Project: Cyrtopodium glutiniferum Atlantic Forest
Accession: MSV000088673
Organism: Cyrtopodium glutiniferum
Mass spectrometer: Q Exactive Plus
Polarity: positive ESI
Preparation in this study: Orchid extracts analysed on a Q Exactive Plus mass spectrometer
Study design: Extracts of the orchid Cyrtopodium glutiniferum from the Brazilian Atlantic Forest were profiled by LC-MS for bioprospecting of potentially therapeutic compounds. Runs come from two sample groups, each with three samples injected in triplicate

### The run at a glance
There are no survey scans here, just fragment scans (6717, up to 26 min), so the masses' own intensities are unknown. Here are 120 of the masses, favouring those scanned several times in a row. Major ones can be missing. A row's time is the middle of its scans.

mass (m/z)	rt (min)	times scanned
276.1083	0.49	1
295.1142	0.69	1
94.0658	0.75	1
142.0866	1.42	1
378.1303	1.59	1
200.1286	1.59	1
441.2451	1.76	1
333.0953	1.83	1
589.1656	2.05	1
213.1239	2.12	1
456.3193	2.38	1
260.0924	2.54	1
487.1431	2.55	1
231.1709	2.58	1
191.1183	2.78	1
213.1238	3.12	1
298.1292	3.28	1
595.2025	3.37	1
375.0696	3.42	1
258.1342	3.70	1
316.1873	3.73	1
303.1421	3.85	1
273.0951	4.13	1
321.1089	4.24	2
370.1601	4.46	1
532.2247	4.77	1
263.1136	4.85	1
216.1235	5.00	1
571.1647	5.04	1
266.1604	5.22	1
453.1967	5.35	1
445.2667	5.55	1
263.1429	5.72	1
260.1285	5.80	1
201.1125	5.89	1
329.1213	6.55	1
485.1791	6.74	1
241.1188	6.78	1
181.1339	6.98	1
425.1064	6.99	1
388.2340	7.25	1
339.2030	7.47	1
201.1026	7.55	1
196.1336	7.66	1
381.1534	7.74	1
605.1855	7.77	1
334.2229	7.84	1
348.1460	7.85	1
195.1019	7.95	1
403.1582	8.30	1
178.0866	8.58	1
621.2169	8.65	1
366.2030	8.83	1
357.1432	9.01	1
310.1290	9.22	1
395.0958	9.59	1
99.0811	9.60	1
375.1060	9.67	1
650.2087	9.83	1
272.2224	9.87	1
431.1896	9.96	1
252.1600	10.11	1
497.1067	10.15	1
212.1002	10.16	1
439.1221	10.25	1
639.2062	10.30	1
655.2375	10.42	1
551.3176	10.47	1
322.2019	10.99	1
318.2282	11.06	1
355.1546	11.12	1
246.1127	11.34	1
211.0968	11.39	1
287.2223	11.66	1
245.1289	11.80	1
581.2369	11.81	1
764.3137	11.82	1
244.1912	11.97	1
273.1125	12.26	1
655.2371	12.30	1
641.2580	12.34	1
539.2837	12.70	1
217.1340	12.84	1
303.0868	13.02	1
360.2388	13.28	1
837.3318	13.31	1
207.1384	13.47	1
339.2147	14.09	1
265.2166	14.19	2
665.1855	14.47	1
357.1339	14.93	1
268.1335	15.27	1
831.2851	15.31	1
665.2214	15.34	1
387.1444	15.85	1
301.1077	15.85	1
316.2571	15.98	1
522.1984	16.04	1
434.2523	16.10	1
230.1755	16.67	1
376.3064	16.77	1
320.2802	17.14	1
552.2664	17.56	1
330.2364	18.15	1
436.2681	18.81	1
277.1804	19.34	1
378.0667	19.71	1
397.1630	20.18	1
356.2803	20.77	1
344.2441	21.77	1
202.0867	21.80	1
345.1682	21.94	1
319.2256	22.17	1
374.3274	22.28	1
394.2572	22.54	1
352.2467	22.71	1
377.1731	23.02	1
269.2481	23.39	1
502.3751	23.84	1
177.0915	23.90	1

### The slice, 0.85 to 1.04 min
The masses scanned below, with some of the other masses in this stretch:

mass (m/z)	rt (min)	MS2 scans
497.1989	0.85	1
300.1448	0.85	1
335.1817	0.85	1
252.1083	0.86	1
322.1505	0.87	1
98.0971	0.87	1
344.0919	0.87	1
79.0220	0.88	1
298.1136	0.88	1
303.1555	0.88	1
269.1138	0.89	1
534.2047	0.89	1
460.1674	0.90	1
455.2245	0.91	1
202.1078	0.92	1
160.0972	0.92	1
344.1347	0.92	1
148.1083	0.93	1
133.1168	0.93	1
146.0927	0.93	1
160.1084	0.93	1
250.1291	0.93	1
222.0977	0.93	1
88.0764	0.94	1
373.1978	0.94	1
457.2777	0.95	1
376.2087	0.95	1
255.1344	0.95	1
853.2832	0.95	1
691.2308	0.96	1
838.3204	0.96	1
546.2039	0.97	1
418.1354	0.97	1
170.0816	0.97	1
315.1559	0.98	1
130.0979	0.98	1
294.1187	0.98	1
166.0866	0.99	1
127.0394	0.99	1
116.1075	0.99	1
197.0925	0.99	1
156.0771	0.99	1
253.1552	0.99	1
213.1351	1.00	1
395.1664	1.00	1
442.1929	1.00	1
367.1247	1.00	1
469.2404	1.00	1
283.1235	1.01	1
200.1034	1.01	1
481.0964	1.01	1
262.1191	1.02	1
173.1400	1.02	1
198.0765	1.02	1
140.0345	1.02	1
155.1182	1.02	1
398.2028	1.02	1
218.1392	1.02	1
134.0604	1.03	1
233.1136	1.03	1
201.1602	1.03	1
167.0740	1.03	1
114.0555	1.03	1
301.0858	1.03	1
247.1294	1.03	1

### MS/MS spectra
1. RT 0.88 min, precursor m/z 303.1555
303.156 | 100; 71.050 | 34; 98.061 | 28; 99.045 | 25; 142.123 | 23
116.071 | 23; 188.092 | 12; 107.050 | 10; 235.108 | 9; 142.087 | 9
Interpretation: Likely Mycosporine glutaminol, COC1=C(NC(CO)CCC(N)=O)CC(O)(CO)CC1=O or a close isomer (C13H22N2O6, [M+H]+).
Peaks: m/z 303.156 C13H23N2O6+ (precursor); m/z 188.092 C8H14NO4+ loss of C5H9NO2; m/z 142.123 C8H16NO+ loss of C5H7NO5; m/z 142.087 C7H12NO2+ loss of C6H11NO4; m/z 116.071 C5H10NO2+ loss of C8H13NO4; m/z 107.050 C7H7O+ loss of C6H16N2O5; m/z 99.045 C5H7O2+; m/z 98.061 C5H8NO+; m/z 71.050 C4H7O+
Ranked candidates for C13H22N2O6 [M+H]+: Mycosporine glutaminol, COC1=C(NC(CO)CCC(N)=O)CC(O)(CO)CC1=O: 33%; Mycosporine-ornithine, COC1=C(NCCCC(N)C(=O)O)CC(O)(CO)CC1=O: 5%; none of these: 62%

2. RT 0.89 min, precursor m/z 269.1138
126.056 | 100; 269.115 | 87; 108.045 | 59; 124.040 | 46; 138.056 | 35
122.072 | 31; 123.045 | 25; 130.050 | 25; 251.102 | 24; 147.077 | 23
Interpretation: Best ion formula, uncertain: C12H17N2O5+.
Peaks: m/z 269.115 C12H17N2O5+ (precursor); m/z 147.077 C5H11N2O3+ loss of C7H6O2; m/z 138.056 C7H8NO2+ loss of C5H9NO3; m/z 130.050 C5H8NO3+ loss of C7H9NO2; m/z 126.056 C6H8NO2+ loss of C6H9NO3; m/z 124.040 C6H6NO2+ loss of C6H11NO3; m/z 123.045 C7H7O2+ loss of C5H10N2O3; m/z 108.045 C6H6NO+ loss of C6H11NO4

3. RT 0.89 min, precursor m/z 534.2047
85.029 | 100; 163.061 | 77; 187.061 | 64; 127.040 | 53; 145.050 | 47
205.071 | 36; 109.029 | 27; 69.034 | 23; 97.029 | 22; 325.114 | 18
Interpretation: Small ions: 127.040 C6H7O3+, 109.029 C6H5O2+, 97.029 C5H5O2+, 85.029 C4H5O2+.

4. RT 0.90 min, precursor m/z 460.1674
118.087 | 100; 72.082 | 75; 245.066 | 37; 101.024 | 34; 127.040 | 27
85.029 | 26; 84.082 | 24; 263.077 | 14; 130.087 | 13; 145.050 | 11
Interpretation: Ion formula C16H30NO14+; adduct and structure open.
Peaks: m/z 245.066 C10H13O7+; m/z 145.050 C6H9O4+; m/z 127.040 C6H7O3+; m/z 101.024 C4H5O3+; m/z 85.029 C4H5O2+

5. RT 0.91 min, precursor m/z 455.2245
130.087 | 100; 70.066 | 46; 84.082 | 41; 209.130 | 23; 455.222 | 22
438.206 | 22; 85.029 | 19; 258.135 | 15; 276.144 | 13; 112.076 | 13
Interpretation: Small ions: 130.087 C6H12NO2+, 112.076 C6H10NO+, 85.029 C4H5O2+, 84.082 C5H10N+, 70.066 C4H8N+. Often a marker: 84.082 (lysine or pipecolate immonium), 70.066 (proline immonium); isomers are possible.

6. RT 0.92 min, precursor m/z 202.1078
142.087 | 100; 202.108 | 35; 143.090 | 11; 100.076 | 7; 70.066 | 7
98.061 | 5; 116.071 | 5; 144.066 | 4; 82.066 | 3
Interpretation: Ion formula C9H16NO4+; adduct and structure open. Likely class: Carboxylic acids and derivatives.
Peaks: m/z 202.108 C9H16NO4+ (precursor); m/z 142.087 C7H12NO2+ loss of C2H4O2; m/z 116.071 C5H10NO2+ loss of C4H6O2; m/z 100.076 C5H10NO+ loss of C4H6O3; m/z 98.061 C5H8NO+ loss of C4H8O3; m/z 70.066 C4H8N+ loss of C5H8O4

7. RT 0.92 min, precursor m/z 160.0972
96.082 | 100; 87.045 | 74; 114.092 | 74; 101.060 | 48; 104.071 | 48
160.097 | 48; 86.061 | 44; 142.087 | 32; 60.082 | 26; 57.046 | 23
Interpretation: Ion formula C7H14NO3+; adduct and structure open.
Peaks: m/z 160.097 C7H14NO3+ (precursor); m/z 142.087 C7H12NO2+ loss of H2O; m/z 114.092 C6H12NO+ loss of CH2O2; m/z 104.071 C4H10NO2+ loss of C3H4O; m/z 101.060 C5H9O2+ loss of C2H5NO; m/z 96.082 C6H10N+ loss of CH2O2 + H2O; m/z 87.045 C4H7O2+ loss of C3H7NO; m/z 86.061 C4H8NO+ loss of C3H6O2; m/z 60.082 C3H10N+ loss of C4H4O3

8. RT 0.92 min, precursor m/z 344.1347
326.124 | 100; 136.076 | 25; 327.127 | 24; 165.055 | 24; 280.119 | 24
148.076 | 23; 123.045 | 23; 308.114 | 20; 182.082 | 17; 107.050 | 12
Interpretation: Ion formula C15H22NO8+; adduct and structure open. Likely class: Carboxylic acids and derivatives. A better scan would help confirm this.
Peaks: m/z 308.114 C15H18NO6+ loss of 2 H2O; m/z 280.119 C14H18NO5+ loss of CH2O2 + H2O; m/z 182.082 C9H12NO3+ loss of C6H10O5; m/z 165.055 C9H9O3+ loss of C6H13NO5; m/z 148.076 C9H10NO+ loss of C6H12O7; m/z 136.076 C8H10NO+; m/z 123.045 C7H7O2+; m/z 107.050 C7H7O+

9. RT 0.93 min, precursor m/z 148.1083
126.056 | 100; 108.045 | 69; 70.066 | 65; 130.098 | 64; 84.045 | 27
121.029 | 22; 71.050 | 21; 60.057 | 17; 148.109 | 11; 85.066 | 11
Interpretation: C5H14N3O2+; most likely C5H13N3O2 as [M+H]+. No structure assigned.
Peaks: m/z 148.109 C5H14N3O2+ (precursor); m/z 130.098 C5H12N3O+ loss of H2O; m/z 84.045 C4H6NO+; m/z 71.050 C4H7O+ loss of CH7N3O; m/z 70.066 C4H8N+ loss of CH6N2O2
Ranked candidates for C5H13N3O2 [M+H]+: 2-(4,4-dihydroxybutyl)guanidine, NC(N)=NCCCC(O)O: 32%; none of these: 68%

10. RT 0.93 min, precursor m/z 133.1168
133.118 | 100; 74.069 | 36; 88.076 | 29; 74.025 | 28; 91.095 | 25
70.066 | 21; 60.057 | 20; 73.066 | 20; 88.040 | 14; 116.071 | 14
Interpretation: No confident match or formula.

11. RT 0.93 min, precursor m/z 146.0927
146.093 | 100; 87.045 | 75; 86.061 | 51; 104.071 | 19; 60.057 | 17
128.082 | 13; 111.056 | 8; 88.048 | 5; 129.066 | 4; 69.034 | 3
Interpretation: Neutral formula C5H11N3O2 ([M+H]+); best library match 4-guanidinobutanoic acid, SMILES N=C(N)NCCCC(=O)O. Stereochemistry is not determined. (Carboxylic acids and derivatives).
Peaks: m/z 146.093 C5H12N3O2+ (precursor); m/z 129.066 C5H9N2O2+ loss of NH3; m/z 128.082 C5H10N3O+ loss of H2O; m/z 111.056 C5H7N2O+ loss of H2O + NH3; m/z 104.071 C4H10NO2+ loss of CH2N2; m/z 87.045 C4H7O2+ (*CCCC(=O)O); m/z 86.061 C4H8NO+ loss of CH4N2O; m/z 69.034 C4H5O+ loss of CH7N3O

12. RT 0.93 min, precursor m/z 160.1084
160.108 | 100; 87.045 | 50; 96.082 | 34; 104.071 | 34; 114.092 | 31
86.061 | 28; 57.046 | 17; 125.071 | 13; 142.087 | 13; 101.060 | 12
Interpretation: [M+H]+ of C6H13N3O2; best candidate, uncertain: 4-[(N'-methylcarbamimidoyl)amino]butanoic acid, CN=C(N)NCCCC(=O)O.
Peaks: m/z 160.108 C6H14N3O2+ (precursor); m/z 125.071 C6H9N2O+ loss of H2O + NH3; m/z 104.071 C4H10NO2+ loss of C2H4N2; m/z 101.060 C5H9O2+ loss of CH5N3; m/z 87.045 C4H7O2+ loss of C2H7N3; m/z 86.061 C4H8NO+ loss of C2H6N2O; m/z 57.046 C2H5N2+ loss of C4H9NO2
Ranked candidates for C6H13N3O2 [M+H]+: 4-[(N'-methylcarbamimidoyl)amino]butanoic acid, CN=C(N)NCCCC(=O)O: 58%; none of these: 42%

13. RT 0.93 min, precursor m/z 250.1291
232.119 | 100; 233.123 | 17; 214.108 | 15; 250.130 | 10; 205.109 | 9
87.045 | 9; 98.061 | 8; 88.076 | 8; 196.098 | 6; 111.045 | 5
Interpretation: Level 3: related to the [M+H]+ ion of a known compound, O=CC(NCC(O)C(O)CO)C(O)C(O)C(O)CO, with -H2O2 (-34.0055 Da). Likely C10H19NO6, observed as [M+H]+. Treat the relationship as a lead only.
Peaks: m/z 250.130 C10H20NO6+ (precursor); m/z 232.119 C10H18NO5+ loss of H2O; m/z 214.108 C10H16NO4+ loss of 2 H2O; m/z 196.098 C10H14NO3+ loss of 3 H2O; m/z 98.061 C5H8NO+ loss of C5H12O5; m/z 88.076 C4H10NO+ loss of C6H10O5; m/z 87.045 C4H7O2+ loss of C6H13NO4

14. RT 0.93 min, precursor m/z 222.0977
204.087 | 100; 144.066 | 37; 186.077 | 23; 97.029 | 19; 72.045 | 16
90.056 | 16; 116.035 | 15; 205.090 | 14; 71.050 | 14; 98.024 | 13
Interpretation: C8H16NO6+; most likely C8H15NO6 as [M+H]+. No structure assigned.
Peaks: m/z 204.087 C8H14NO5+ loss of H2O; m/z 186.077 C8H12NO4+ loss of 2 H2O; m/z 144.066 C6H10NO3+ loss of C2H6O3; m/z 116.035 C4H6NO3+ loss of C4H10O3; m/z 98.024 C4H4NO2+; m/z 97.029 C5H5O2+; m/z 90.056 C3H8NO2+ loss of C5H8O4; m/z 72.045 C3H6NO+ loss of C5H10O5; m/z 71.050 C4H7O+ loss of C4H9NO5

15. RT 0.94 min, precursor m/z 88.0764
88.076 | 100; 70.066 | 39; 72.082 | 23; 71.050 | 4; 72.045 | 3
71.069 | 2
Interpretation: Losses from the precursor: NH3 to 71.050, H2O to 70.066. Small ions: 72.082 C4H10N+, 72.045 C3H6NO+, 71.050 C4H7O+, 70.066 C4H8N+. Often a marker: 70.066 (proline immonium); isomers are possible.

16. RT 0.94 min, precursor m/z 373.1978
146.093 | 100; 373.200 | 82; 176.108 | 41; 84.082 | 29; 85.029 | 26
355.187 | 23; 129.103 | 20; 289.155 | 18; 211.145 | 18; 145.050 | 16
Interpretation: Losses from the precursor: H2O to 355.187, C6H10O5 to 211.145. Small ions: 146.093 C5H12N3O2+, 145.050 C6H9O4+, 129.103 C6H13N2O+, 85.029 C4H5O2+, 84.082 C5H10N+. Often a marker: 84.082 (lysine or pipecolate immonium); isomers are possible.

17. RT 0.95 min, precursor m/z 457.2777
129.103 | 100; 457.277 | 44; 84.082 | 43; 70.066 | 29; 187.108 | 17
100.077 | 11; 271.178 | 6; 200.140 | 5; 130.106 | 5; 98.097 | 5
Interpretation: Small ions: 129.103 C6H13N2O+, 100.077 C5H10NO+, 84.082 C5H10N+. Often a marker: 84.082 (lysine or pipecolate immonium); isomers are possible. Ranked ion formulas (unconfirmed): C20H37N6O6+ 0.21.

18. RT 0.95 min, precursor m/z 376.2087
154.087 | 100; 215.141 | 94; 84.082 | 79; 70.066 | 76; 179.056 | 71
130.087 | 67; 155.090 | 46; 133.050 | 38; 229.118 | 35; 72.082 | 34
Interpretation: Small ions: 154.087 C8H12NO2+, 130.087 C6H12NO2+, 84.082 C5H10N+, 70.066 C4H8N+. Often a marker: 84.082 (lysine or pipecolate immonium), 70.066 (proline immonium); isomers are possible. Ranked ion formulas (unconfirmed): C16H30N3O7+ 0.29.

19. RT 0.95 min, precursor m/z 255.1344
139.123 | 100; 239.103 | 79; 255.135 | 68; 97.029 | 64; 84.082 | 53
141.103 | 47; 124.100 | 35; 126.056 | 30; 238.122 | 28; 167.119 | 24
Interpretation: Best ion formula, uncertain: C12H19N2O4+.
Peaks: m/z 255.135 C12H19N2O4+ (precursor); m/z 239.103 C11H15N2O4+ loss of CH4; m/z 167.119 C9H15N2O+ loss of C3H4O3; m/z 141.103 C7H13N2O+ loss of C5H6O3; m/z 139.123 C8H15N2+ loss of C4H4O4; m/z 126.056 C6H8NO2+ loss of C6H11NO2; m/z 97.029 C5H5O2+ loss of C7H14N2O2; m/z 84.082 C5H10N+ loss of C7H9NO4

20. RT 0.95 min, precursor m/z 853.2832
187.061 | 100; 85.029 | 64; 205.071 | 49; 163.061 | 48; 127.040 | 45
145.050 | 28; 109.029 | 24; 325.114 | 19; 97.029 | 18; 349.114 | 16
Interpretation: Best ion formula, uncertain: C32H53O26+.
Peaks: m/z 349.114 C14H21O10+; m/z 325.114 C12H21O10+; m/z 205.071 C8H13O6+; m/z 187.061 C8H11O5+; m/z 163.061 C6H11O5+; m/z 145.050 C6H9O4+; m/z 127.040 C6H7O3+; m/z 109.029 C6H5O2+; m/z 97.029 C5H5O2+; m/z 85.029 C4H5O2+

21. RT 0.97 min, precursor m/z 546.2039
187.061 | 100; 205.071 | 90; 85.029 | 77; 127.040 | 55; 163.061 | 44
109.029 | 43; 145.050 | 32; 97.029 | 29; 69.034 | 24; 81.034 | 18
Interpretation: C20H36NO16+; most likely C20H32O16 as [M+NH4]+. No structure assigned.
Peaks: m/z 205.071 C8H13O6+; m/z 187.061 C8H11O5+; m/z 163.061 C6H11O5+; m/z 145.050 C6H9O4+; m/z 127.040 C6H7O3+; m/z 109.029 C6H5O2+; m/z 97.029 C5H5O2+; m/z 85.029 C4H5O2+; m/z 81.034 C5H5O+; m/z 69.034 C4H5O+

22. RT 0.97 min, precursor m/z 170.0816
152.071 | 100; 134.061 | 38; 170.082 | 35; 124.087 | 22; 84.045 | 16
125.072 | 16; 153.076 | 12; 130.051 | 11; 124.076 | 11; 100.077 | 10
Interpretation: Ion formula C8H12NO3+; adduct and structure open.
Peaks: m/z 170.082 C8H12NO3+ (precursor); m/z 152.071 C8H10NO2+ loss of H2O; m/z 134.061 C8H8NO+ loss of 2 H2O; m/z 130.051 C5H8NO3+ loss of C3H4; m/z 124.076 C7H10NO+ loss of CH2O2; m/z 100.077 C5H10NO+ loss of C3H2O2; m/z 84.045 C4H6NO+ loss of C4H6O2

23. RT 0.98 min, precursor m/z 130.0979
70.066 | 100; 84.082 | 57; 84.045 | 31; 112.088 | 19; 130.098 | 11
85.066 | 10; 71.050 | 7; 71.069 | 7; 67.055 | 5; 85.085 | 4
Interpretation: Appears at about the same time as scan 9, and together they fit one molecule, C5H13N3O2, as [M+H]+ there and [M+H-H2O]+ here. So this ion is probably C5H12N3O+.
Peaks: m/z 130.098 C5H12N3O+ (precursor); m/z 112.088 C5H10N3+ loss of H2O; m/z 84.045 C4H6NO+ loss of CH6N2; m/z 71.050 C4H7O+ loss of CH5N3; m/z 70.066 C4H8N+ loss of CH4N2O

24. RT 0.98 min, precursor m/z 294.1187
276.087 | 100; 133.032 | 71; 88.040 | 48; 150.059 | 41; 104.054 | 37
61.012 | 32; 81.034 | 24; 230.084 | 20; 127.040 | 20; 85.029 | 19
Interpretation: Best ion formula, uncertain: C11H20NO8+. The call may need more than this one scan.

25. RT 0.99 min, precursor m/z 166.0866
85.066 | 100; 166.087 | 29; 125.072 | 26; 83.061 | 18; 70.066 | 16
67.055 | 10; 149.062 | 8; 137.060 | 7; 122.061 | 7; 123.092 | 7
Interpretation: C9H12NO2+; most likely C9H11NO2 as [M+H]+. No structure assigned.
Peaks: m/z 166.087 C9H12NO2+ (precursor); m/z 137.060 C8H9O2+ loss of CH3N; m/z 122.061 C7H8NO+ loss of C2H4O; m/z 85.066 C5H9O+ loss of C4H3NO; m/z 70.066 C4H8N+ loss of C5H4O2; m/z 67.055 C5H7+ loss of C4H5NO2

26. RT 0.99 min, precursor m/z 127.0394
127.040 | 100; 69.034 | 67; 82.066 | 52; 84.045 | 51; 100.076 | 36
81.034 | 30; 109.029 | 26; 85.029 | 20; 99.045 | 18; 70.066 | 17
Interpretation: Losses from the precursor: H2O to 109.029, CO to 99.045, C2H2O to 85.029, CH2O2 to 81.034. Small ions: 109.029 C6H5O2+, 99.045 C5H7O2+, 85.029 C4H5O2+, 81.034 C5H5O+, 69.034 C4H5O+.

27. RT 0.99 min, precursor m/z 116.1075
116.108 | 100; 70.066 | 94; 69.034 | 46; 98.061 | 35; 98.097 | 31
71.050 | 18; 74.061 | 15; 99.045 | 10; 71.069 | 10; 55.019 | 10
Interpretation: Ion formula C6H14NO+; adduct and structure open.
Peaks: m/z 116.108 C6H14NO+ (precursor); m/z 98.097 C6H12N+ loss of H2O; m/z 74.061 C3H8NO+ loss of C3H6; m/z 71.050 C4H7O+ loss of C2H7N; m/z 70.066 C4H8N+ loss of C2H6O; m/z 55.019 C3H3O+

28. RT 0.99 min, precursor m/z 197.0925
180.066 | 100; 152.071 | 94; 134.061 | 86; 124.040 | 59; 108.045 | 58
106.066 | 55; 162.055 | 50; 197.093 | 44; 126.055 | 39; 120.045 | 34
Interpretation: Ion formula C9H13N2O3+; adduct and structure open.
Peaks: m/z 197.093 C9H13N2O3+ (precursor); m/z 180.066 C9H10NO3+ loss of NH3; m/z 162.055 C9H8NO2+ loss of H2O + NH3; m/z 152.071 C8H10NO2+ loss of CH3NO; m/z 134.061 C8H8NO+ loss of CH5NO2; m/z 126.055 C6H8NO2+ loss of C3H5NO; m/z 124.040 C6H6NO2+ loss of C3H7NO; m/z 120.045 C7H6NO+ loss of C2H7NO2; m/z 108.045 C6H6NO+ loss of C3H7NO2; m/z 106.066 C7H8N+ loss of C2H5NO3

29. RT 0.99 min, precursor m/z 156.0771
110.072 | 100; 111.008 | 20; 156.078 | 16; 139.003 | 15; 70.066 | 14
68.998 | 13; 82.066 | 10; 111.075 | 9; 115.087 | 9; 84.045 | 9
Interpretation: C6H10N3O2+; most likely C6H9N3O2 as [M+H]+. No structure assigned.
Peaks: m/z 156.078 C6H10N3O2+ (precursor); m/z 110.072 C5H8N3+ loss of CH2O2; m/z 84.045 C4H6NO+ loss of C2H4N2O; m/z 82.066 C5H8N+ loss of CH2N2O2; m/z 70.066 C4H8N+ loss of C2H2N2O2; m/z 68.998 C3HO2+ loss of C3H9N3
Ranked candidates for C6H9N3O2 [M+H]+: histidine, NC(Cc1c[nH]cn1)C(=O)O: 25%; none of these: 75%

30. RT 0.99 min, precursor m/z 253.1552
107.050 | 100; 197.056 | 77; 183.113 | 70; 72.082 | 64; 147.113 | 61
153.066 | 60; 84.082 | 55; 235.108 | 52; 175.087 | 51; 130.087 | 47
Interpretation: C13H21N2O3+; most likely C13H20N2O3 as [M+H]+. No structure assigned.
Peaks: m/z 183.113 C9H15N2O2+ loss of C4H6O; m/z 175.087 C10H11N2O+; m/z 153.066 C7H9N2O2+ loss of C6H12O; m/z 147.113 C6H15N2O2+ loss of C7H6O; m/z 130.087 C6H12NO2+ loss of C7H9NO; m/z 107.050 C7H7O+ loss of C6H14N2O2; m/z 84.082 C5H10N+ loss of C8H11NO3; m/z 72.082 C4H10N+ loss of C9H11NO3

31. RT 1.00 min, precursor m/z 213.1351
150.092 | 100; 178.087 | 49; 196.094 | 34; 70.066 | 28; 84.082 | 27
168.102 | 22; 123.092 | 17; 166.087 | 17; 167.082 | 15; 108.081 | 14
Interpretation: Best ion formula, uncertain: C9H17N4O2+.

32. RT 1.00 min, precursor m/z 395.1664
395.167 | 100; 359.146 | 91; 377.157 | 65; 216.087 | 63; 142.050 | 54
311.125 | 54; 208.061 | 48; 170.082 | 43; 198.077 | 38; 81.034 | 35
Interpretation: C15H27N2O10+; most likely C15H26N2O10 as [M+H]+. No structure assigned.
Peaks: m/z 395.167 C15H27N2O10+ (precursor); m/z 377.157 C15H25N2O9+ loss of H2O; m/z 311.125 C14H19N2O6+; m/z 216.087 C9H14NO5+ loss of C6H13NO5; m/z 208.061 C10H10NO4+; m/z 198.077 C9H12NO4+ loss of C6H15NO6; m/z 170.082 C8H12NO3+; m/z 142.050 C6H8NO3+; m/z 81.034 C5H5O+

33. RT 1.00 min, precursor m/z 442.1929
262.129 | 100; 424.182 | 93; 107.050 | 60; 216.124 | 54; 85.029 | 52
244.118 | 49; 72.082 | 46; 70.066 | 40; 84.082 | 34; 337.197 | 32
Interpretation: C17H32NO12+; most likely C17H31NO12 as [M+H]+. No structure assigned.
Peaks: m/z 262.129 C11H20NO6+ loss of C6H12O6; m/z 244.118 C11H18NO5+ loss of C6H14O7; m/z 216.124 C10H18NO4+; m/z 107.050 C7H7O+; m/z 85.029 C4H5O2+; m/z 84.082 C5H10N+; m/z 72.082 C4H10N+; m/z 70.066 C4H8N+

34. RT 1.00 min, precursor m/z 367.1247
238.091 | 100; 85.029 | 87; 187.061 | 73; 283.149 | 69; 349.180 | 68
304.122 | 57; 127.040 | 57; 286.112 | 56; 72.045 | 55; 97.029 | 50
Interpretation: Losses from the precursor: C6H12O6 to 187.061. Small ions: 127.040 C6H7O3+, 97.029 C5H5O2+, 85.029 C4H5O2+, 72.045 C3H6NO+.

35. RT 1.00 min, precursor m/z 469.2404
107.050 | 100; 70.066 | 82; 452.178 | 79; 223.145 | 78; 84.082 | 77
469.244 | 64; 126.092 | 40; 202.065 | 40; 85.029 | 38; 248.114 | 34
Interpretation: Small ions: 126.092 C7H12NO+, 107.050 C7H7O+, 85.029 C4H5O2+, 84.082 C5H10N+, 70.066 C4H8N+. Often a marker: 84.082 (lysine or pipecolate immonium), 70.066 (proline immonium); isomers are possible.

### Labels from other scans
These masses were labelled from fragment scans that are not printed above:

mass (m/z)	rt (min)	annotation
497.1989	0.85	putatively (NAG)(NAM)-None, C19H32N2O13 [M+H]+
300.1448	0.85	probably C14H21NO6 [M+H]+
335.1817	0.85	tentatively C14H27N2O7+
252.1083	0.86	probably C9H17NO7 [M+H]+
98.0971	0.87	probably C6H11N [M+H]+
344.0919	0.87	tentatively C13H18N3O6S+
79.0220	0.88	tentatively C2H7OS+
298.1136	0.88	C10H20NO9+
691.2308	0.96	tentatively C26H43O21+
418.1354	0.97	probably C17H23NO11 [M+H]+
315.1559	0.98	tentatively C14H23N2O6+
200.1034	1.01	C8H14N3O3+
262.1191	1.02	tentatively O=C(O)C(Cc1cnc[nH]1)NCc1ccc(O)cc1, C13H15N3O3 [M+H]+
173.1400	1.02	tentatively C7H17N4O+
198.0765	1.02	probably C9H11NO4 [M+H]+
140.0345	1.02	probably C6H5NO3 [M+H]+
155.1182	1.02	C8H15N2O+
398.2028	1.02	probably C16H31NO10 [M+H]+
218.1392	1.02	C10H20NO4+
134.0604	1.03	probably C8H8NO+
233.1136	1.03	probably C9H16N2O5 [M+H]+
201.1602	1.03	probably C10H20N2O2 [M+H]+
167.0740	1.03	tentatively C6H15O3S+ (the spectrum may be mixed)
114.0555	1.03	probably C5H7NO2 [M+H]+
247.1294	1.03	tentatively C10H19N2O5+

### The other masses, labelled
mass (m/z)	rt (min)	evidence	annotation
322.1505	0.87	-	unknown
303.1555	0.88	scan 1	likely Mycosporine glutaminol or an isomer, C13H22N2O6 [M+H]+
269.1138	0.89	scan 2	tentatively C12H17N2O5+
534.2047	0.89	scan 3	unknown
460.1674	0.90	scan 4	C16H30NO14+
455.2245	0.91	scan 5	unknown
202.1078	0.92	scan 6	C9H16NO4+
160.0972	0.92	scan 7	C7H14NO3+
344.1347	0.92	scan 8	probably C15H22NO8+
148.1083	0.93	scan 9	probably C5H13N3O2 [M+H]+
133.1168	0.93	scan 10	unknown
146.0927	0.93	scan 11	putatively 4-guanidinobutanoic acid, C5H11N3O2 [M+H]+
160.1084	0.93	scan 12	tentatively 4-[(N'-methylcarbamimidoyl)amino]butanoic acid, C6H13N3O2 [M+H]+
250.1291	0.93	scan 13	probably C10H19NO6 [M+H]+
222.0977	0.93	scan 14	probably C8H15NO6 [M+H]+
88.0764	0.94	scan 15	unknown
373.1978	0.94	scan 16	unknown
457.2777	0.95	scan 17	unknown
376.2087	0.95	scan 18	unknown
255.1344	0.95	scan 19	tentatively C12H19N2O4+
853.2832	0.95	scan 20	tentatively C32H53O26+
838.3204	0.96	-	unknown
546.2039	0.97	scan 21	probably C20H32O16 [M+NH4]+
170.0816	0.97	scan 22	C8H12NO3+
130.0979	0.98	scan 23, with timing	probably [M+H-H2O]+ of the molecule that gives 148.1083 (C5H13N3O2)
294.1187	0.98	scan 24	tentatively C11H20NO8+
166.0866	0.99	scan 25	probably C9H11NO2 [M+H]+
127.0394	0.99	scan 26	unknown
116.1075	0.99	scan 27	C6H14NO+
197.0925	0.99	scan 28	C9H13N2O3+
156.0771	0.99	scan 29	probably C6H9N3O2 [M+H]+
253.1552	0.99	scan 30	probably C13H20N2O3 [M+H]+
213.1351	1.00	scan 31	tentatively C9H17N4O2+
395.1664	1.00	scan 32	probably C15H26N2O10 [M+H]+
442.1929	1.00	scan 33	probably C17H31NO12 [M+H]+
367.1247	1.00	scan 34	unknown
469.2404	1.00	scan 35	unknown
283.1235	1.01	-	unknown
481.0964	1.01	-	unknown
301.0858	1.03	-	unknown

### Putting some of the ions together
- At 0.93 min, 2 masses probably come from one molecule, C5H13N3O2: 148.1083 [M+H]+ and 130.0979 [M+H-H2O]+.